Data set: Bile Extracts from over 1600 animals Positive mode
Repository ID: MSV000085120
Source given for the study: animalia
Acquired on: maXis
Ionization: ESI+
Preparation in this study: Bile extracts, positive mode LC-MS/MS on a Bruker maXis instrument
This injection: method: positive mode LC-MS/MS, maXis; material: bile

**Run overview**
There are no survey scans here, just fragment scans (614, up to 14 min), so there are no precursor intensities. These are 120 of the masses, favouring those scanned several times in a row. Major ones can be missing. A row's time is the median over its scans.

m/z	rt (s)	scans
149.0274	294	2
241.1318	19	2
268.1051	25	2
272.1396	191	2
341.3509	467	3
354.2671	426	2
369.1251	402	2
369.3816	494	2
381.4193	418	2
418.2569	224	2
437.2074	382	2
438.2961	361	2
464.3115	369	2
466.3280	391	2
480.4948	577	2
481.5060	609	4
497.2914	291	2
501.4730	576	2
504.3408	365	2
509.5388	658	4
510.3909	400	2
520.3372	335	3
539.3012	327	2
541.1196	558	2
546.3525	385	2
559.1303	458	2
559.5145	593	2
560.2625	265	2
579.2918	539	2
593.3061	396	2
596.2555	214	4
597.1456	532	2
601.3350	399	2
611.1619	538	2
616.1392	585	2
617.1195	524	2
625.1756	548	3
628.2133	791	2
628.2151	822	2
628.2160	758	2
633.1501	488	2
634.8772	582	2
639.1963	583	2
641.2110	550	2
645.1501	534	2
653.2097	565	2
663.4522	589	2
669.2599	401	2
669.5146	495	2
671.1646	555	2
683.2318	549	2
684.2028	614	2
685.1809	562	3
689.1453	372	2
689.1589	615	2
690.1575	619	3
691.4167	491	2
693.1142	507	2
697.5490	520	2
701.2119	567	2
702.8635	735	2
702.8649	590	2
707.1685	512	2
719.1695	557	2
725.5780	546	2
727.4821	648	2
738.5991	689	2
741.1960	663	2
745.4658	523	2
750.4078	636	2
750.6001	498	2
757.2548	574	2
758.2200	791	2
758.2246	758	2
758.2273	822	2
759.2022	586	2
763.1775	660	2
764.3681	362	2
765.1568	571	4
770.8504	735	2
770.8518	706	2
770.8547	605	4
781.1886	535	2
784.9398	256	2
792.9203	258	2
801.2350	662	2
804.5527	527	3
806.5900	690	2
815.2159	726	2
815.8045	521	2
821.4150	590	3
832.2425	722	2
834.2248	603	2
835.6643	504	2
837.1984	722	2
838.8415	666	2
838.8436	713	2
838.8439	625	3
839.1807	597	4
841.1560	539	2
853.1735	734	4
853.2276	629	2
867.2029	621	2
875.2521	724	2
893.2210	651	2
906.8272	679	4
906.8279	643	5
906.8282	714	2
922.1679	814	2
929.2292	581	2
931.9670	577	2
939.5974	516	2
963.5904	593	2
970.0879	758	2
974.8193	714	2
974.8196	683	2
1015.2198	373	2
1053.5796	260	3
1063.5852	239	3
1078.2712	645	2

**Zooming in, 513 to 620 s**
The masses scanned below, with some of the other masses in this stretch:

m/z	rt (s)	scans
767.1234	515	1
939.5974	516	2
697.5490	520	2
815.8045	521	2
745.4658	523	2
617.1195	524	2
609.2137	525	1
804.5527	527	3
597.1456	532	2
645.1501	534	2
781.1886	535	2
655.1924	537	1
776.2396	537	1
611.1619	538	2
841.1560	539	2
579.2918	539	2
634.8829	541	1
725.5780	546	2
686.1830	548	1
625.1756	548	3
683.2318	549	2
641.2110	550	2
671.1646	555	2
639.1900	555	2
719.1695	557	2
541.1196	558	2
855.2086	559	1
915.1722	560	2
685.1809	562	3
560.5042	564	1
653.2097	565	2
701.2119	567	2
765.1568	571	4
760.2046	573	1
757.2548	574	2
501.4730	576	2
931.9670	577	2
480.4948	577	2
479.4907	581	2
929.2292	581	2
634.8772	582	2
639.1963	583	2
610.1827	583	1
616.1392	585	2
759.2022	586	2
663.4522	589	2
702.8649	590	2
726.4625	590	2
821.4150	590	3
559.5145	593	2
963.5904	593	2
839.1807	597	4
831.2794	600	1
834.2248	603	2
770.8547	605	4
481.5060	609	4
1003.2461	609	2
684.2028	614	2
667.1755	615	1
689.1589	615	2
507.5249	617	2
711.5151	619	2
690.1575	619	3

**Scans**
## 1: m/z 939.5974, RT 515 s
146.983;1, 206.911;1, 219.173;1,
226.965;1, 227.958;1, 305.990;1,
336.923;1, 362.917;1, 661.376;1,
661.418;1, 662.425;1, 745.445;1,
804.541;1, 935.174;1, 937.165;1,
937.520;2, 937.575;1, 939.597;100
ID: Ion formula probably C51H88O13P+. This scan alone may not settle the call.

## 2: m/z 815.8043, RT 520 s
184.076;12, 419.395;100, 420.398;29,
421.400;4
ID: Ion formula probably C50H104N4NaO2+. Another ion of the same compound would help confirm this.
Peak formulas, by exact mass: 419.395 = C25H52N2NaO+

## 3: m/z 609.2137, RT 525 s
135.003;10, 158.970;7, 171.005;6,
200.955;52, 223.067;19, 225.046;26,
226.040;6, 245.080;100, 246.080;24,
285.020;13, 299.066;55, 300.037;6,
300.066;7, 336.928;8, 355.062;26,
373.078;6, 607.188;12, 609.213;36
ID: Reads as siloxane background ion. This scan alone may not settle the call.

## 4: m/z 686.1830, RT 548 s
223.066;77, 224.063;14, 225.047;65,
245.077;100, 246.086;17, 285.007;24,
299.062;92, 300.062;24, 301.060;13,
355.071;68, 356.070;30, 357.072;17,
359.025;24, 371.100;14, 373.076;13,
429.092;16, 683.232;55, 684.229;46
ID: Reads as siloxane background ion. This scan alone may not settle the call.

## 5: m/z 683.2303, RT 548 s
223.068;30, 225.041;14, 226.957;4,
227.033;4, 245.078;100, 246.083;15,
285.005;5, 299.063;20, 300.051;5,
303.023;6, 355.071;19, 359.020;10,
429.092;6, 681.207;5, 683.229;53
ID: Reads as siloxane background ion.

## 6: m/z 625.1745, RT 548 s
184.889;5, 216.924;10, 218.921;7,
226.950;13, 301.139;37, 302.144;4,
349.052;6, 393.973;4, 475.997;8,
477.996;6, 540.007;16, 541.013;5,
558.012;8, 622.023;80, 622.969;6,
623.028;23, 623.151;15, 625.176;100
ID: Ion formula probably C28H33O16+. The call may need more than this one scan. Much of the strong signal is not assigned to this ion.

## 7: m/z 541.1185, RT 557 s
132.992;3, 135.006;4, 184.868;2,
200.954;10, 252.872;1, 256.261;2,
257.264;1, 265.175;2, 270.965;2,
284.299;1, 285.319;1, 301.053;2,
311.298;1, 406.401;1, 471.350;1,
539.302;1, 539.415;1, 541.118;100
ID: Reads as siloxane background ion. This scan alone may not settle the call.

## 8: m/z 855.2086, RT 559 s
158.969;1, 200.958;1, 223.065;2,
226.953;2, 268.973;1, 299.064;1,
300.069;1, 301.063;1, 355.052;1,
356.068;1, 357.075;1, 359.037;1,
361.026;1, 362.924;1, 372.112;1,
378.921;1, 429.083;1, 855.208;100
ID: Ion formula probably C42H40NaO18+. This scan alone may not settle the call.

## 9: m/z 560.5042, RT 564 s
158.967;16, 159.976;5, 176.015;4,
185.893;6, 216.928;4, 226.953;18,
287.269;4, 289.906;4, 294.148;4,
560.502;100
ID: Reads as inorganic or metal-containing ion. This scan alone may not settle the call.

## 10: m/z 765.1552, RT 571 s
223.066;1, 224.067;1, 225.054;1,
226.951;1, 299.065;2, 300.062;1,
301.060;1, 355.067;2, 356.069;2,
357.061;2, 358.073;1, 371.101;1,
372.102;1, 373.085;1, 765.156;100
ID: Reads as siloxane background ion. This scan alone may not settle the call.

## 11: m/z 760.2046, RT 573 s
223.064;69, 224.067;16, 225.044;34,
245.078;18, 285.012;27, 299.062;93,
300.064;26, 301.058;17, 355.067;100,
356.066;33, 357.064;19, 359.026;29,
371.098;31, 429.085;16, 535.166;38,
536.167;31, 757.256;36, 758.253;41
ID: Reads as siloxane background ion.

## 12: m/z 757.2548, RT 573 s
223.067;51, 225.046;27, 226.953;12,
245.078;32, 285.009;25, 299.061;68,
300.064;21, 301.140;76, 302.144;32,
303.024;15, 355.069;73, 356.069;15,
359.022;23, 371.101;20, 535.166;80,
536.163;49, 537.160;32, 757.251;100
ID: Reads as siloxane background ion. This scan alone may not settle the call.

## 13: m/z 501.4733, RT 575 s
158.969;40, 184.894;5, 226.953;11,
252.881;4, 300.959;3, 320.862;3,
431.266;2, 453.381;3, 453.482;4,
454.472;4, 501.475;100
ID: Composition C31H62N2NaO+; not identified further. Another ion of the same compound would help confirm this.

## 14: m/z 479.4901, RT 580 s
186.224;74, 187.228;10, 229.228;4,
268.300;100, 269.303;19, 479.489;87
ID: Ion formula probably C31H63N2O+. This scan alone may not settle the call.

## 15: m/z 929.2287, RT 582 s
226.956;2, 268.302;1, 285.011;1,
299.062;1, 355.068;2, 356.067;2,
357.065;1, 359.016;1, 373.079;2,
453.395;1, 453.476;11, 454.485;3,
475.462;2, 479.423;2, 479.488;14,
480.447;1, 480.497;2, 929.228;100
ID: Reads as siloxane background ion. This scan alone may not settle the call.

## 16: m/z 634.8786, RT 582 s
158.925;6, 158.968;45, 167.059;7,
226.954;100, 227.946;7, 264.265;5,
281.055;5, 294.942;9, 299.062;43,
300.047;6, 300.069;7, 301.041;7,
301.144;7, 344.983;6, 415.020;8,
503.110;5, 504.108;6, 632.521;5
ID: Reads as salt cluster ion. This scan alone may not settle the call.

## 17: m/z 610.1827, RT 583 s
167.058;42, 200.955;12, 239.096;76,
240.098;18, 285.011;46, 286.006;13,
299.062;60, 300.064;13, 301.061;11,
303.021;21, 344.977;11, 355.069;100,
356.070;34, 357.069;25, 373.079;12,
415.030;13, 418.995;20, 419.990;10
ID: Reads as siloxane background ion. This scan alone may not settle the call.

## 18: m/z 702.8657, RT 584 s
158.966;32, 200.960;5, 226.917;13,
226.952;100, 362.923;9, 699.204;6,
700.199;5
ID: Reads as salt cluster ion.

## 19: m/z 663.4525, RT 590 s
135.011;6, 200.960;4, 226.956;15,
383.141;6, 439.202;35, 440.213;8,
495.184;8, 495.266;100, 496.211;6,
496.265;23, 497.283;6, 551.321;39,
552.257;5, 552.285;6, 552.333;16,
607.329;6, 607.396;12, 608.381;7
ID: Likely Tris(2,4-di-tert-butylphenyl)phosphate, CC(C)(C)c1ccc(OP(=O)(Oc2ccc(C(C)(C)C)cc2C(C)(C)C)Oc2ccc(C(C)(C)C)cc2C(C)(C)C)c(C(C)(C)C)c1 (C42H63O4P, [M+H]+). Likely class: Organic phosphoric acids and derivatives.
Peak formulas, by exact mass: 383.141 = C22H24O4P+ | 439.202 = C26H32O4P+ | 495.266 = C30H40O4P+ (C12H24 lost) | 497.283 = C30H42O4P+ (C12H22 lost) | 552.333 = C34H49O4P+•
Structure candidates for C42H63O4P [M+H]+, most likely first: Tris(2,4-di-tert-butylphenyl)phosphate, CC(C)(C)c1ccc(OP(=O)(Oc2ccc(C(C)(C)C)cc2C(C)(C)C)Oc2ccc(C(C)(C)C)cc2C(C)(C)C)c(C(C)(C)C)c1 (80%) | not listed (20%)

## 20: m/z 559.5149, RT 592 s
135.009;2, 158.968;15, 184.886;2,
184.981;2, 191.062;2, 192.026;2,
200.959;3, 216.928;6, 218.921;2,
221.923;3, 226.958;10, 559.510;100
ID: Reads as inorganic or metal-containing ion. This scan alone may not settle the call.

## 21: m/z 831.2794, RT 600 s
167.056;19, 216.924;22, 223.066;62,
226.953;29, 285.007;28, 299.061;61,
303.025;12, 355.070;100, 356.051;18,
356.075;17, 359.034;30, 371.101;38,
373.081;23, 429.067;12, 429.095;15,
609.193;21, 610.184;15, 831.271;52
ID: Reads as siloxane background ion.

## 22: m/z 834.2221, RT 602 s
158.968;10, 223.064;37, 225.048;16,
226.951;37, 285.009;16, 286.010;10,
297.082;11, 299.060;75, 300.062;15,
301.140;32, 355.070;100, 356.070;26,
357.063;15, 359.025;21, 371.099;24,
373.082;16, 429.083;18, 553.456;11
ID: Reads as siloxane background ion.

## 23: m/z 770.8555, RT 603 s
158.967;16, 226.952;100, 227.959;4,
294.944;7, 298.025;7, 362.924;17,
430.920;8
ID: Reads as salt cluster ion. This scan alone may not settle the call.

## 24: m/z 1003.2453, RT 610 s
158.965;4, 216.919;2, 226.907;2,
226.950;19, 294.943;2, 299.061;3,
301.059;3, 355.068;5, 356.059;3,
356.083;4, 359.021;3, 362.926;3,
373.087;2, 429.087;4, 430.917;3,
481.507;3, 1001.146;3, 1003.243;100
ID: Reads as siloxane background ion. This scan alone may not settle the call.

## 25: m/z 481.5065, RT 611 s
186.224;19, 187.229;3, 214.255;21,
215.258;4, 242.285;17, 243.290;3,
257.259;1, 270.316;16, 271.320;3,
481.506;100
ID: Ion formula probably C31H65N2O+. This scan alone may not settle the call.

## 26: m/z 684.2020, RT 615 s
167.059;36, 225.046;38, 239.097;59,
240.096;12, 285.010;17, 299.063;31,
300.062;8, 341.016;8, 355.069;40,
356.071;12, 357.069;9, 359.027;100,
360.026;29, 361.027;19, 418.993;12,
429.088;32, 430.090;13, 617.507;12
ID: Reads as siloxane background ion.

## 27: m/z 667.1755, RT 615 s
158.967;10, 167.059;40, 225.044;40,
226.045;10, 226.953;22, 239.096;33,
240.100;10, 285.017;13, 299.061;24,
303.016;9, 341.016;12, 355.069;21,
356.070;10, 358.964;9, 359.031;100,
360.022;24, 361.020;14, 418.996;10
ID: Reads as siloxane background ion.

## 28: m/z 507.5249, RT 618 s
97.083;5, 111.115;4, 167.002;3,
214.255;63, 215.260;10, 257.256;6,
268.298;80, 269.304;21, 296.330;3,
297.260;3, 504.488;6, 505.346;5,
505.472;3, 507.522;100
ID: Composition C33H67N2O+; not identified further. This scan alone may not settle the call.

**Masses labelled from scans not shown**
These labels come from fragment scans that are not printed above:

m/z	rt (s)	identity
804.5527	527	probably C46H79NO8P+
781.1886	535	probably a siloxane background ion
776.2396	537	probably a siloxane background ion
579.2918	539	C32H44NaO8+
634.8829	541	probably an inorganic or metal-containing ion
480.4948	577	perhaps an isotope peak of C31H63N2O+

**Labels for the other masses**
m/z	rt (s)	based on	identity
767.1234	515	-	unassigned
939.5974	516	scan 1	tentatively C51H88O13P+
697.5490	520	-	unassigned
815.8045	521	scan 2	tentatively C50H104N4NaO2+
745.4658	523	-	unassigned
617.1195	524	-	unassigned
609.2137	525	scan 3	probably a siloxane background ion
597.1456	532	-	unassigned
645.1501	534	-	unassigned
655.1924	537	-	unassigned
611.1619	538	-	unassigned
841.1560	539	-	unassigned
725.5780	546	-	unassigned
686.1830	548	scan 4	probably a siloxane background ion
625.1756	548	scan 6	tentatively C28H33O16+ (the spectrum may be mixed)
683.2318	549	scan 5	probably a siloxane background ion
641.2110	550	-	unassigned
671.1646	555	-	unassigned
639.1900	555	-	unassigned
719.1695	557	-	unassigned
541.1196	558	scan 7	probably a siloxane background ion
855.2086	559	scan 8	tentatively C42H40NaO18+
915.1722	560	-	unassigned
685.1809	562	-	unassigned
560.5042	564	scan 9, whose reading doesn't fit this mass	unassigned
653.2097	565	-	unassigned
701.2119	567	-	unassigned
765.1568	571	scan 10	probably a siloxane background ion
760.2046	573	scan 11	probably a siloxane background ion
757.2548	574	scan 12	probably a siloxane background ion
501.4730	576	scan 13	probably C31H62N2NaO+
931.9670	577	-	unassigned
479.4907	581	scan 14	tentatively C31H63N2O+
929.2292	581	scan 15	probably a siloxane background ion
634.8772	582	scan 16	probably a salt cluster ion
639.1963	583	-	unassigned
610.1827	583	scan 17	probably a siloxane background ion
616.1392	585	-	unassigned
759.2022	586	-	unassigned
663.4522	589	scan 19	likely Tris(2,4-di-tert-butylphenyl)phosphate, C42H63O4P [M+H]+, usually a lab contaminant
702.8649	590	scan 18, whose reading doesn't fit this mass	unassigned
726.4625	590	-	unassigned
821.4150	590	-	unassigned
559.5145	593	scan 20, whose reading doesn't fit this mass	unassigned
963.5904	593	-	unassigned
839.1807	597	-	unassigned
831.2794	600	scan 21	probably a siloxane background ion
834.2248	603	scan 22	probably a siloxane background ion
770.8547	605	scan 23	probably a salt cluster ion
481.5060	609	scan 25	tentatively C31H65N2O+
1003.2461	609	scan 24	probably a siloxane background ion
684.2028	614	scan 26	probably a siloxane background ion
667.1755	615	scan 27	probably a siloxane background ion
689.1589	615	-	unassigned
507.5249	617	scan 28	probably C33H67N2O+
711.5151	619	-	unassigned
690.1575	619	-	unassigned